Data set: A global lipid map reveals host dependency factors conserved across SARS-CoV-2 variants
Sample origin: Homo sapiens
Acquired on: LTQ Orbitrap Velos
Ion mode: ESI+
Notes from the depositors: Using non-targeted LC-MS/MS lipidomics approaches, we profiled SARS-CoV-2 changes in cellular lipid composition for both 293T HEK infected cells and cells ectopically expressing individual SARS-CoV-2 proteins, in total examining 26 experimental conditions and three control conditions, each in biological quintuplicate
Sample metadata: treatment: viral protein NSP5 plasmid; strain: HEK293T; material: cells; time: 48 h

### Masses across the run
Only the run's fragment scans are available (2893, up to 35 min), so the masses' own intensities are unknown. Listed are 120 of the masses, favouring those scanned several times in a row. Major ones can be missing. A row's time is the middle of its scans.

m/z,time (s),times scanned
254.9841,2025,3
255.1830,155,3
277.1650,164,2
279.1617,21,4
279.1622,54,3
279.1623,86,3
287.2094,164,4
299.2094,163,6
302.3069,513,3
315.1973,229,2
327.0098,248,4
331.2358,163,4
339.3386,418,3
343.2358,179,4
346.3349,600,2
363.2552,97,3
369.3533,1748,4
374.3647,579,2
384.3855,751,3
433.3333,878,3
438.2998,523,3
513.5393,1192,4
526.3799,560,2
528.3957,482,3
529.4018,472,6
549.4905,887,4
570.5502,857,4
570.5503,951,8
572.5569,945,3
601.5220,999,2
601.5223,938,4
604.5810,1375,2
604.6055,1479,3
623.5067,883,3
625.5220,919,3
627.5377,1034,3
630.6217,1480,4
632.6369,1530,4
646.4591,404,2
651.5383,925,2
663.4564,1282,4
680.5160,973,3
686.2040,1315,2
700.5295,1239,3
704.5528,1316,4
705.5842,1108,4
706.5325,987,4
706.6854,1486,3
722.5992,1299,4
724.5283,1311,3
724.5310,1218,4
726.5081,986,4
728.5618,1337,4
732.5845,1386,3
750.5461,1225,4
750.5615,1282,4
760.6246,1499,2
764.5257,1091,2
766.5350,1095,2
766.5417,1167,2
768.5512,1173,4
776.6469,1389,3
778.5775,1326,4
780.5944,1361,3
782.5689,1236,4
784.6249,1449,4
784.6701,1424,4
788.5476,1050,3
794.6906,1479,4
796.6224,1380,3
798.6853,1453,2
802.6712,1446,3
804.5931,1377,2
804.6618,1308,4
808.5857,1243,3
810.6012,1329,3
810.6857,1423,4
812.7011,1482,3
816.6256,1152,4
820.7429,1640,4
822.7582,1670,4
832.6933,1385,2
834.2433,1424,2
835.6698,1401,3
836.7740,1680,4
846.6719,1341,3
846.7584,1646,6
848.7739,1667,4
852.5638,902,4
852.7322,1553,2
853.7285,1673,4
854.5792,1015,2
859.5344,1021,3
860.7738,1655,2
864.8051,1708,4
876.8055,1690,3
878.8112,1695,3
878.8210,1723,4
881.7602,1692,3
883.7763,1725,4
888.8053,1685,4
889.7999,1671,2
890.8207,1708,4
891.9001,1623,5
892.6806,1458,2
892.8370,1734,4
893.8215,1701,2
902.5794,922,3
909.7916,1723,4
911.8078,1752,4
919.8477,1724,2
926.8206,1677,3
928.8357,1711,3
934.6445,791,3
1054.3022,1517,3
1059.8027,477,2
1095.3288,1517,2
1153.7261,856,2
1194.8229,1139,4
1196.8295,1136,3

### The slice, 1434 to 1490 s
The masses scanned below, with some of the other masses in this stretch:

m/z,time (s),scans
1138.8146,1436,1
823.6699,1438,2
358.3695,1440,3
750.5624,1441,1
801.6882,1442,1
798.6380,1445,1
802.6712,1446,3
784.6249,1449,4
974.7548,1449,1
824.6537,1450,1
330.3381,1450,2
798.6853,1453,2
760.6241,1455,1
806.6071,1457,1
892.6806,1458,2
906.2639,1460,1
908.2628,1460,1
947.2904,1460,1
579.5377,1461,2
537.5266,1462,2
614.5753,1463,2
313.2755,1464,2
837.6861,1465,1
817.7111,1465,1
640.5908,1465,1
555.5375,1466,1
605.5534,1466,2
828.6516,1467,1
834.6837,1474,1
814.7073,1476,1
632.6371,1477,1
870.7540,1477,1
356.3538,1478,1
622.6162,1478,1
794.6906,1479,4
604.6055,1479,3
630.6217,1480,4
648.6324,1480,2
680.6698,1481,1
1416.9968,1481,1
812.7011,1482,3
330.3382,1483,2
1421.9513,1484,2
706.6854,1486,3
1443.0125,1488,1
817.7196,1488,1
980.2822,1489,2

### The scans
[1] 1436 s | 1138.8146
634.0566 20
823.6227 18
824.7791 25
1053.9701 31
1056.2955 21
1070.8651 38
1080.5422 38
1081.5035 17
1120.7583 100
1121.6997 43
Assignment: Best ion formula, uncertain: C60H114NO18+. What was isolated is the M+2 isotope of that ion.

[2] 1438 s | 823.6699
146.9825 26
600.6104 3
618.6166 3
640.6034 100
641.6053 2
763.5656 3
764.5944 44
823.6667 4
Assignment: Likely formula C46H93N2O6P ([M+Na]+, ion C46H93N2NaO6P+).
Annotated peaks:
  146.9825 C2H5NaO4P+
  640.6034 C41H79NNaO2+
  764.5944 C43H84NNaO6P+ (loss of C3H9N)
  823.6667 C46H93N2NaO6P+ precursor

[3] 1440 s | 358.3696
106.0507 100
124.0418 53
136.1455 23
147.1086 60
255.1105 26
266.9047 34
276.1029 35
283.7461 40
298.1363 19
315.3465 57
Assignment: Best ion formula, uncertain: C22H48NO2+. Much of the strong signal is not assigned to this ion.

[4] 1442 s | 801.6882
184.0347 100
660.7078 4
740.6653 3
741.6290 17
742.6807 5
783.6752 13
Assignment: Elutes with scan 2, and together they fit one molecule, C46H93N2O6P, as [M+Na]+ there and [M+H]+ here. So this ion is probably C46H94N2O6P+.

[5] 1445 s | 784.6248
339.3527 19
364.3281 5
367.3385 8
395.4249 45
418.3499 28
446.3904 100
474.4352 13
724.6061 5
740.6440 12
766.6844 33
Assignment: A weak lead: PE 40:1, C45H88NO8P, [M+H-H2O]+.
Annotated peaks:
  367.3385 C27H43+
  418.3499 C30H44N+
  724.6061 C43H83NO5P+ (loss of C2H4O2)

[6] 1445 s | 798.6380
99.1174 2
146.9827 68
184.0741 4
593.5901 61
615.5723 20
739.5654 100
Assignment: Likely the lipid PC O-36:0 (C44H90NO7P, [M+Na]+).
Annotated peaks:
  146.9827 C2H5NaO4P+
  593.5901 C39H77O3+
  739.5654 C41H81NaO7P+ (loss of C3H9N)

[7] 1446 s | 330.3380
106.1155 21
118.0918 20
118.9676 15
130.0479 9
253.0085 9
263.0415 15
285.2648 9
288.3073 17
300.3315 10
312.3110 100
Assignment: Best ion formula, uncertain: C20H44NO2+. Much of the strong signal is not assigned to this ion.

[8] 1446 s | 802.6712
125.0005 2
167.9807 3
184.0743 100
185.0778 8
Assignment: Lipid: PC O-38:1 (C46H92NO7P, [M+H]+).
Annotated peaks:
  184.0743 C5H15NO4P+

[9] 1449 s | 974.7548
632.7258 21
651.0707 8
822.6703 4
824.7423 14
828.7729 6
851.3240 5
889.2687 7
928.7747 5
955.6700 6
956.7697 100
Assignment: Best ion formula, uncertain: C54H104NO13+. This scan alone may not settle the call. Much of the strong signal is not assigned to this ion.

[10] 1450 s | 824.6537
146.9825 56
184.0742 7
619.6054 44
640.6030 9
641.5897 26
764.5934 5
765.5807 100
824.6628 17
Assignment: Appears at about the same time as scan 8, and together they fit one molecule, C46H92NO7P, as [M+H]+ there and [M+Na]+ here. That would make the ion C46H92NNaO7P+.
Annotated peaks:
  146.9825 C2H5NaO4P+
  619.6054 C41H79O3+
  640.6030 C41H79NNaO2+
  765.5807 C43H83NaO7P+ (loss of C3H9N)
  824.6628 C46H92NNaO7P+ precursor

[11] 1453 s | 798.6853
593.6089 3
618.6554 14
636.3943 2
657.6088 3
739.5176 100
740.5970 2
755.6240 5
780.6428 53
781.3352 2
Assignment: Best ion formula, uncertain: C47H92NO8+. This scan alone may not settle the call.

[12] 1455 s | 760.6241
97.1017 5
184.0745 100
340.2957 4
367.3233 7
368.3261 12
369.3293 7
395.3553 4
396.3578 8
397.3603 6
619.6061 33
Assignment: Ion formula C43H87NO7P+; adduct and structure open.
Annotated peaks:
  97.1017 C7H13+
  184.0745 C5H15NO4P+
  367.3233 C23H43O3+
  619.6061 C41H79O3+

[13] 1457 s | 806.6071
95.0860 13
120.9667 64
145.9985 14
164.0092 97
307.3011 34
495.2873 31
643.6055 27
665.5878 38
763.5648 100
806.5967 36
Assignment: Best ion formula, uncertain: C45H86NNaO7P+. Likely class: Glycerophospholipids.
Annotated peaks:
  95.0860 C7H11+
  145.9985 C2H6NNaO3P+
  164.0092 C2H8NNaO4P+
  307.3011 C21H39O+
  495.2873 C25H45NaO6P+
  763.5648 C43H81NaO7P+ (loss of C2H5N)

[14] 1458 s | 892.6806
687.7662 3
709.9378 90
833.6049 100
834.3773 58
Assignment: Ion formula C50H96NNaO8P+; adduct and structure open. This scan alone may not settle the call. Much of the strong signal is not assigned to this ion.

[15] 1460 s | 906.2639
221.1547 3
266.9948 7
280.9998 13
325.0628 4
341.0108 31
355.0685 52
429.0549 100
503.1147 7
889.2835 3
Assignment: Reads as siloxane background ion. This scan alone may not settle the call.

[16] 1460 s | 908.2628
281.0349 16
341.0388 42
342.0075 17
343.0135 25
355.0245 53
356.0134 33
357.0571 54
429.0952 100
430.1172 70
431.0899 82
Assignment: Reads as siloxane background ion. This scan alone may not settle the call.

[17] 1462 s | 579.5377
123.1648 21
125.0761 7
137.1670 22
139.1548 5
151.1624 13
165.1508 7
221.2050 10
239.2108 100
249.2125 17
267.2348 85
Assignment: Ion formula C37H71O4+; adduct and structure open. This scan alone may not settle the call. Much of the strong signal is not assigned to this ion.

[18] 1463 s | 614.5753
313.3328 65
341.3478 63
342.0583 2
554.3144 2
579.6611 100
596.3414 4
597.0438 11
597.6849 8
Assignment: Best ion formula, uncertain: C37H76NO5+. This scan alone may not settle the call.

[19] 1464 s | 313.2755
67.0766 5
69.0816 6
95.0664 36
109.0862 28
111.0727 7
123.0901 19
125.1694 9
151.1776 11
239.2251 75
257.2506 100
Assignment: Ion formula C19H37O3+; adduct and structure open. This scan alone may not settle the call. Much of the strong signal is not assigned to this ion.

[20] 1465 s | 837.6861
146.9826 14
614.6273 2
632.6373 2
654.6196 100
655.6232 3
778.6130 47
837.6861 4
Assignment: Likely the lipid SM 42:1;O2 (C47H95N2O6P, [M+Na]+).
Annotated peaks:
  146.9826 C2H5NaO4P+
  778.6130 C44H86NNaO6P+ (loss of C3H9N)
  837.6861 C47H95N2NaO6P+ precursor

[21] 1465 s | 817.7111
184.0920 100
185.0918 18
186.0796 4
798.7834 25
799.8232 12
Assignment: Best ion formula, uncertain: C47H96N2O6P+. What was isolated is the M+2 isotope of that ion.

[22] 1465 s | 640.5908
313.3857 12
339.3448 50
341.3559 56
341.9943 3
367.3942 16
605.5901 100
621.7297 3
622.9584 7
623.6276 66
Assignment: Best ion formula, uncertain: C39H78NO5+. Much of the strong signal is not assigned to this ion.

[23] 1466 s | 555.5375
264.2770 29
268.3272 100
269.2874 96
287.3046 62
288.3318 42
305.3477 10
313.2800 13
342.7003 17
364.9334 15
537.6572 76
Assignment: Best ion formula, uncertain: C35H71O4+. This ion alone may not settle the call. Much of the strong signal is not assigned to this ion.

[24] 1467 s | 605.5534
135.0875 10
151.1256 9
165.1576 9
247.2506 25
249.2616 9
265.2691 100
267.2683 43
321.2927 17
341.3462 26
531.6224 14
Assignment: Best ion formula, uncertain: C39H73O4+. This scan alone may not settle the call. Much of the strong signal is not assigned to this ion.

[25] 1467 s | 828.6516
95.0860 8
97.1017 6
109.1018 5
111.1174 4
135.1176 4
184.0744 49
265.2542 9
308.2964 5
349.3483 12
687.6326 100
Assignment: Ion formula C47H91NO8P+; adduct and structure open.
Annotated peaks:
  95.0860 C7H11+
  97.1017 C7H13+
  109.1018 C8H13+
  184.0744 C5H15NO4P+
  265.2542 C18H33O+
  308.2964 C20H38NO+
  349.3483 C24H45O+
  687.6326 C45H83O4+

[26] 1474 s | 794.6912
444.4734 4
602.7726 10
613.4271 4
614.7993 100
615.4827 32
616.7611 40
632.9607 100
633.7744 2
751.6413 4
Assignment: Ion formula C48H92NO7+; adduct and structure open. This scan alone may not settle the call. Much of the strong signal is not assigned to this ion.

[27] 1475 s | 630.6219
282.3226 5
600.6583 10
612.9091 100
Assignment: Ion formula C42H80NO2+; adduct and structure open. This scan alone may not settle the call. Much of the strong signal is not assigned to this ion.

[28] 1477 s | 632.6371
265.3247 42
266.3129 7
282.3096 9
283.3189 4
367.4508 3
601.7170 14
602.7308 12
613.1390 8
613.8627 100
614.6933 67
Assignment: Ion formula C42H82NO2+; adduct and structure open. This scan alone may not settle the call. Much of the strong signal is not assigned to this ion.

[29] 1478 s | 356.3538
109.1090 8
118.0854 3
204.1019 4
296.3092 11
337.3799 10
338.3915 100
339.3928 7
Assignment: Ion formula C22H46NO2+; adduct and structure open. Much of the strong signal is not assigned to this ion.

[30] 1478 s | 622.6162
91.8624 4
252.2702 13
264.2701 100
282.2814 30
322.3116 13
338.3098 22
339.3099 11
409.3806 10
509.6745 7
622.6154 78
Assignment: Cer 18:1;O2/22:0, C40H79NO3, [M+H]+; ceramide by its class-specific fragments. Double-bond positions are not determined.
Annotated peaks:
  252.2702 C17H34N+
  264.2701 C18H34N+
  282.2814 C18H36NO+
  322.3116 C21H40NO+
  622.6154 C40H80NO3+ precursor

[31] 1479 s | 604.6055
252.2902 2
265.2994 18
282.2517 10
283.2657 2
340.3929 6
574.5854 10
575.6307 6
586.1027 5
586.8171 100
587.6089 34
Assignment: Ion formula C40H78NO2+; adduct and structure open. This scan alone may not settle the call. Much of the strong signal is not assigned to this ion.

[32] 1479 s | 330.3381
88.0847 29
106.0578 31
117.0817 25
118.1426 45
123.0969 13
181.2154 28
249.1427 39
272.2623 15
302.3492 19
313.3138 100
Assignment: Likely formula C20H40O2 ([M+NH4]+, ion C20H44NO2+). Much of the strong signal is not assigned to this ion.

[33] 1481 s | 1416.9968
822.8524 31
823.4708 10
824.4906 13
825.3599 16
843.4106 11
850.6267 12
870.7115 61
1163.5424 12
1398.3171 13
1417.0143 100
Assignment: Best ion formula, uncertain: C77H144NO17P2+. This scan alone may not settle the call. Much of the strong signal is not assigned to this ion.

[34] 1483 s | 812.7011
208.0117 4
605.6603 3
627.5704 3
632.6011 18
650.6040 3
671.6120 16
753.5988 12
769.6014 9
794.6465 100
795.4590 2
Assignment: Ion formula C48H94NO8+; adduct and structure open. This scan alone may not settle the call. Much of the strong signal is not assigned to this ion.

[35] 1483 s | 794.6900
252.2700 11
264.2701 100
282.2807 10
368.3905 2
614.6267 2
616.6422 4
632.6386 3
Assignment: Likely formula C48H93NO8 ([M+H-H2O]+, ion C48H92NO7+). Likely class: Sphingolipids.
Annotated peaks:
  252.2700 C17H34N+
  264.2701 C18H34N+
  282.2807 C18H36NO+
  616.6422 C42H82NO+

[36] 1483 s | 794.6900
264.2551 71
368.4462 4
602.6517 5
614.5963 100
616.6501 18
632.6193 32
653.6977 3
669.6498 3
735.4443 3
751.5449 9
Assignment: Ion formula C48H92NO7+; adduct and structure open. This scan alone may not settle the call.

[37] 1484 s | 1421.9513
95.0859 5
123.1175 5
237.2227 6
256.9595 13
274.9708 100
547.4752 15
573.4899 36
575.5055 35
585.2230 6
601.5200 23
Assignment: A weak lead: CL 68:5, C77H140O17P2, [M+Na]+. This ion alone may not settle the call.
Annotated peaks:
  95.0859 C7H11+
  123.1175 C9H15+
  237.2227 C16H29O+
  256.9595 C3H8NaO8P2+
  274.9708 C3H10NaO9P2+

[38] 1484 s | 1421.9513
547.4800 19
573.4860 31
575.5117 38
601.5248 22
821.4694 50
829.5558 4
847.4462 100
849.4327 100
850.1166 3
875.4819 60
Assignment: Best ion formula, uncertain: C77H140NaO17P2+. This ion alone may not settle the call. Much of the strong signal is not assigned to this ion.

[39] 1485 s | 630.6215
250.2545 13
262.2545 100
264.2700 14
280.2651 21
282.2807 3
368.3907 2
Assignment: Ion formula C42H80NO2+; adduct and structure open.
Annotated peaks:
  250.2545 C17H32N+
  262.2545 C18H32N+
  264.2700 C18H34N+
  280.2651 C18H34NO+

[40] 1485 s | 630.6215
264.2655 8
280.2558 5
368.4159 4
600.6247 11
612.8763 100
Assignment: Reads as inorganic or metal-containing ion.

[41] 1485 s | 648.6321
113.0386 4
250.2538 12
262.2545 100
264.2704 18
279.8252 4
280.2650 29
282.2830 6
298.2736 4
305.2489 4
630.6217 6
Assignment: Ion formula C42H82NO3+; adduct and structure open.
Annotated peaks:
  250.2538 C17H32N+
  262.2545 C18H32N+
  264.2704 C18H34N+
  280.2650 C18H34NO+
  630.6217 C42H80NO2+ (loss of H2O)

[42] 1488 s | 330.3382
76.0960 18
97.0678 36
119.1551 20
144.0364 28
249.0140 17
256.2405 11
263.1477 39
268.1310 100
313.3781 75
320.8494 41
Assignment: Best ion formula, uncertain: C20H44NO2+. Much of the strong signal is not assigned to this ion.

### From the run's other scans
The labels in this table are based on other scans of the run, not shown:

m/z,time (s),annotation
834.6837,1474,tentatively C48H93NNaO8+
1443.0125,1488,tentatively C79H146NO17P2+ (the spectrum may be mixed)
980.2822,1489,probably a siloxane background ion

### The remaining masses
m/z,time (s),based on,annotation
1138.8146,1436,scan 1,perhaps an isotope peak of C60H114NO18+
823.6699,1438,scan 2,probably C46H93N2O6P [M+Na]+
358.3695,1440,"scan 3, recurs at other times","tentatively C22H48NO2+ (the spectrum may be mixed) (perhaps background, or a peak's tail)"
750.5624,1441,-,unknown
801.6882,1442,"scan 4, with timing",probably [M+H]+ of the molecule that gives 823.6699 (C46H93N2O6P)
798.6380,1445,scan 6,"likely PC O-36:0, C44H90NO7P [M+Na]+"
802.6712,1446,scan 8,"PC O-38:1, C46H92NO7P [M+H]+"
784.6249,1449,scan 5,"tentatively PE 40:1, C45H88NO8P [M+H-H2O]+"
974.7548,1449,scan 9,tentatively C54H104NO13+ (the spectrum may be mixed)
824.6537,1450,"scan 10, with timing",probably [M+Na]+ of the molecule that gives 802.6712 (PC O-38:1)
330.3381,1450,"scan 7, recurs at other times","tentatively C20H44NO2+ (the spectrum may be mixed) (perhaps background, or a peak's tail)"
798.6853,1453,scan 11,tentatively C47H92NO8+
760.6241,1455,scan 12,C43H87NO7P+
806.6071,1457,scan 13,tentatively C45H86NNaO7P+
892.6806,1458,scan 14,probably C50H96NNaO8P+ (the spectrum may be mixed)
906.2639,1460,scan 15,probably a siloxane background ion
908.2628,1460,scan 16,probably a siloxane background ion
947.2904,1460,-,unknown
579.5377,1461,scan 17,probably C37H71O4+ (the spectrum may be mixed)
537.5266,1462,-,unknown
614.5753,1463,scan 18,tentatively C37H76NO5+
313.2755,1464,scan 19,probably C19H37O3+ (the spectrum may be mixed)
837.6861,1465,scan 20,"likely SM 42:1;O2, C47H95N2O6P [M+Na]+"
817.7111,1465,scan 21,perhaps an isotope peak of C47H96N2O6P+
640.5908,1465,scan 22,tentatively C39H78NO5+ (the spectrum may be mixed)
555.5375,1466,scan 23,tentatively C35H71O4+ (the spectrum may be mixed)
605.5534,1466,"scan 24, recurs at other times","tentatively C39H73O4+ (the spectrum may be mixed) (perhaps background, or a peak's tail)"
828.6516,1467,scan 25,C47H91NO8P+
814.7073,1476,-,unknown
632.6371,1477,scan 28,probably C42H82NO2+ (the spectrum may be mixed)
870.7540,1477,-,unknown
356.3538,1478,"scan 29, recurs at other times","probably C22H46NO2+ (the spectrum may be mixed) (perhaps background, or a peak's tail)"
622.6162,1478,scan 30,"Cer 18:1;O2/22:0, C40H79NO3 [M+H]+"
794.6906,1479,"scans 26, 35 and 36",probably C48H93NO8 [M+H-H2O]+
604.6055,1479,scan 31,probably C40H78NO2+ (the spectrum may be mixed)
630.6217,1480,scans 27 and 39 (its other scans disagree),probably C42H80NO2+ (the spectrum may be mixed)
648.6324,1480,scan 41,C42H82NO3+
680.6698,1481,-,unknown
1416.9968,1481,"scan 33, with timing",probably [M+NH4]+ of the molecule that gives 1421.9513 (tentatively CL 68:5)
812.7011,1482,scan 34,probably C48H94NO8+ (the spectrum may be mixed)
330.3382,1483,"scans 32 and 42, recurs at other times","probably C20H40O2 [M+NH4]+ (the spectrum may be mixed) (perhaps background, or a peak's tail)"
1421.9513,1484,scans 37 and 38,"tentatively CL 68:5, C77H140O17P2 [M+Na]+"
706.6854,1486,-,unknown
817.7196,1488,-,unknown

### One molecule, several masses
- At 1438 s, 2 masses probably come from one molecule, C46H93N2O6P: 823.6699 [M+Na]+ and 801.6882 [M+H]+.
- At 1446 s, 2 masses probably come from one molecule, PC O-38:1 (C46H92NO7P): 802.6712 [M+H]+ and 824.6537 [M+Na]+.
- At 1484 s, 2 masses probably come from one molecule, tentatively CL 68:5 (C77H140O17P2): 1421.9513 [M+Na]+ and 1416.9968 [M+NH4]+.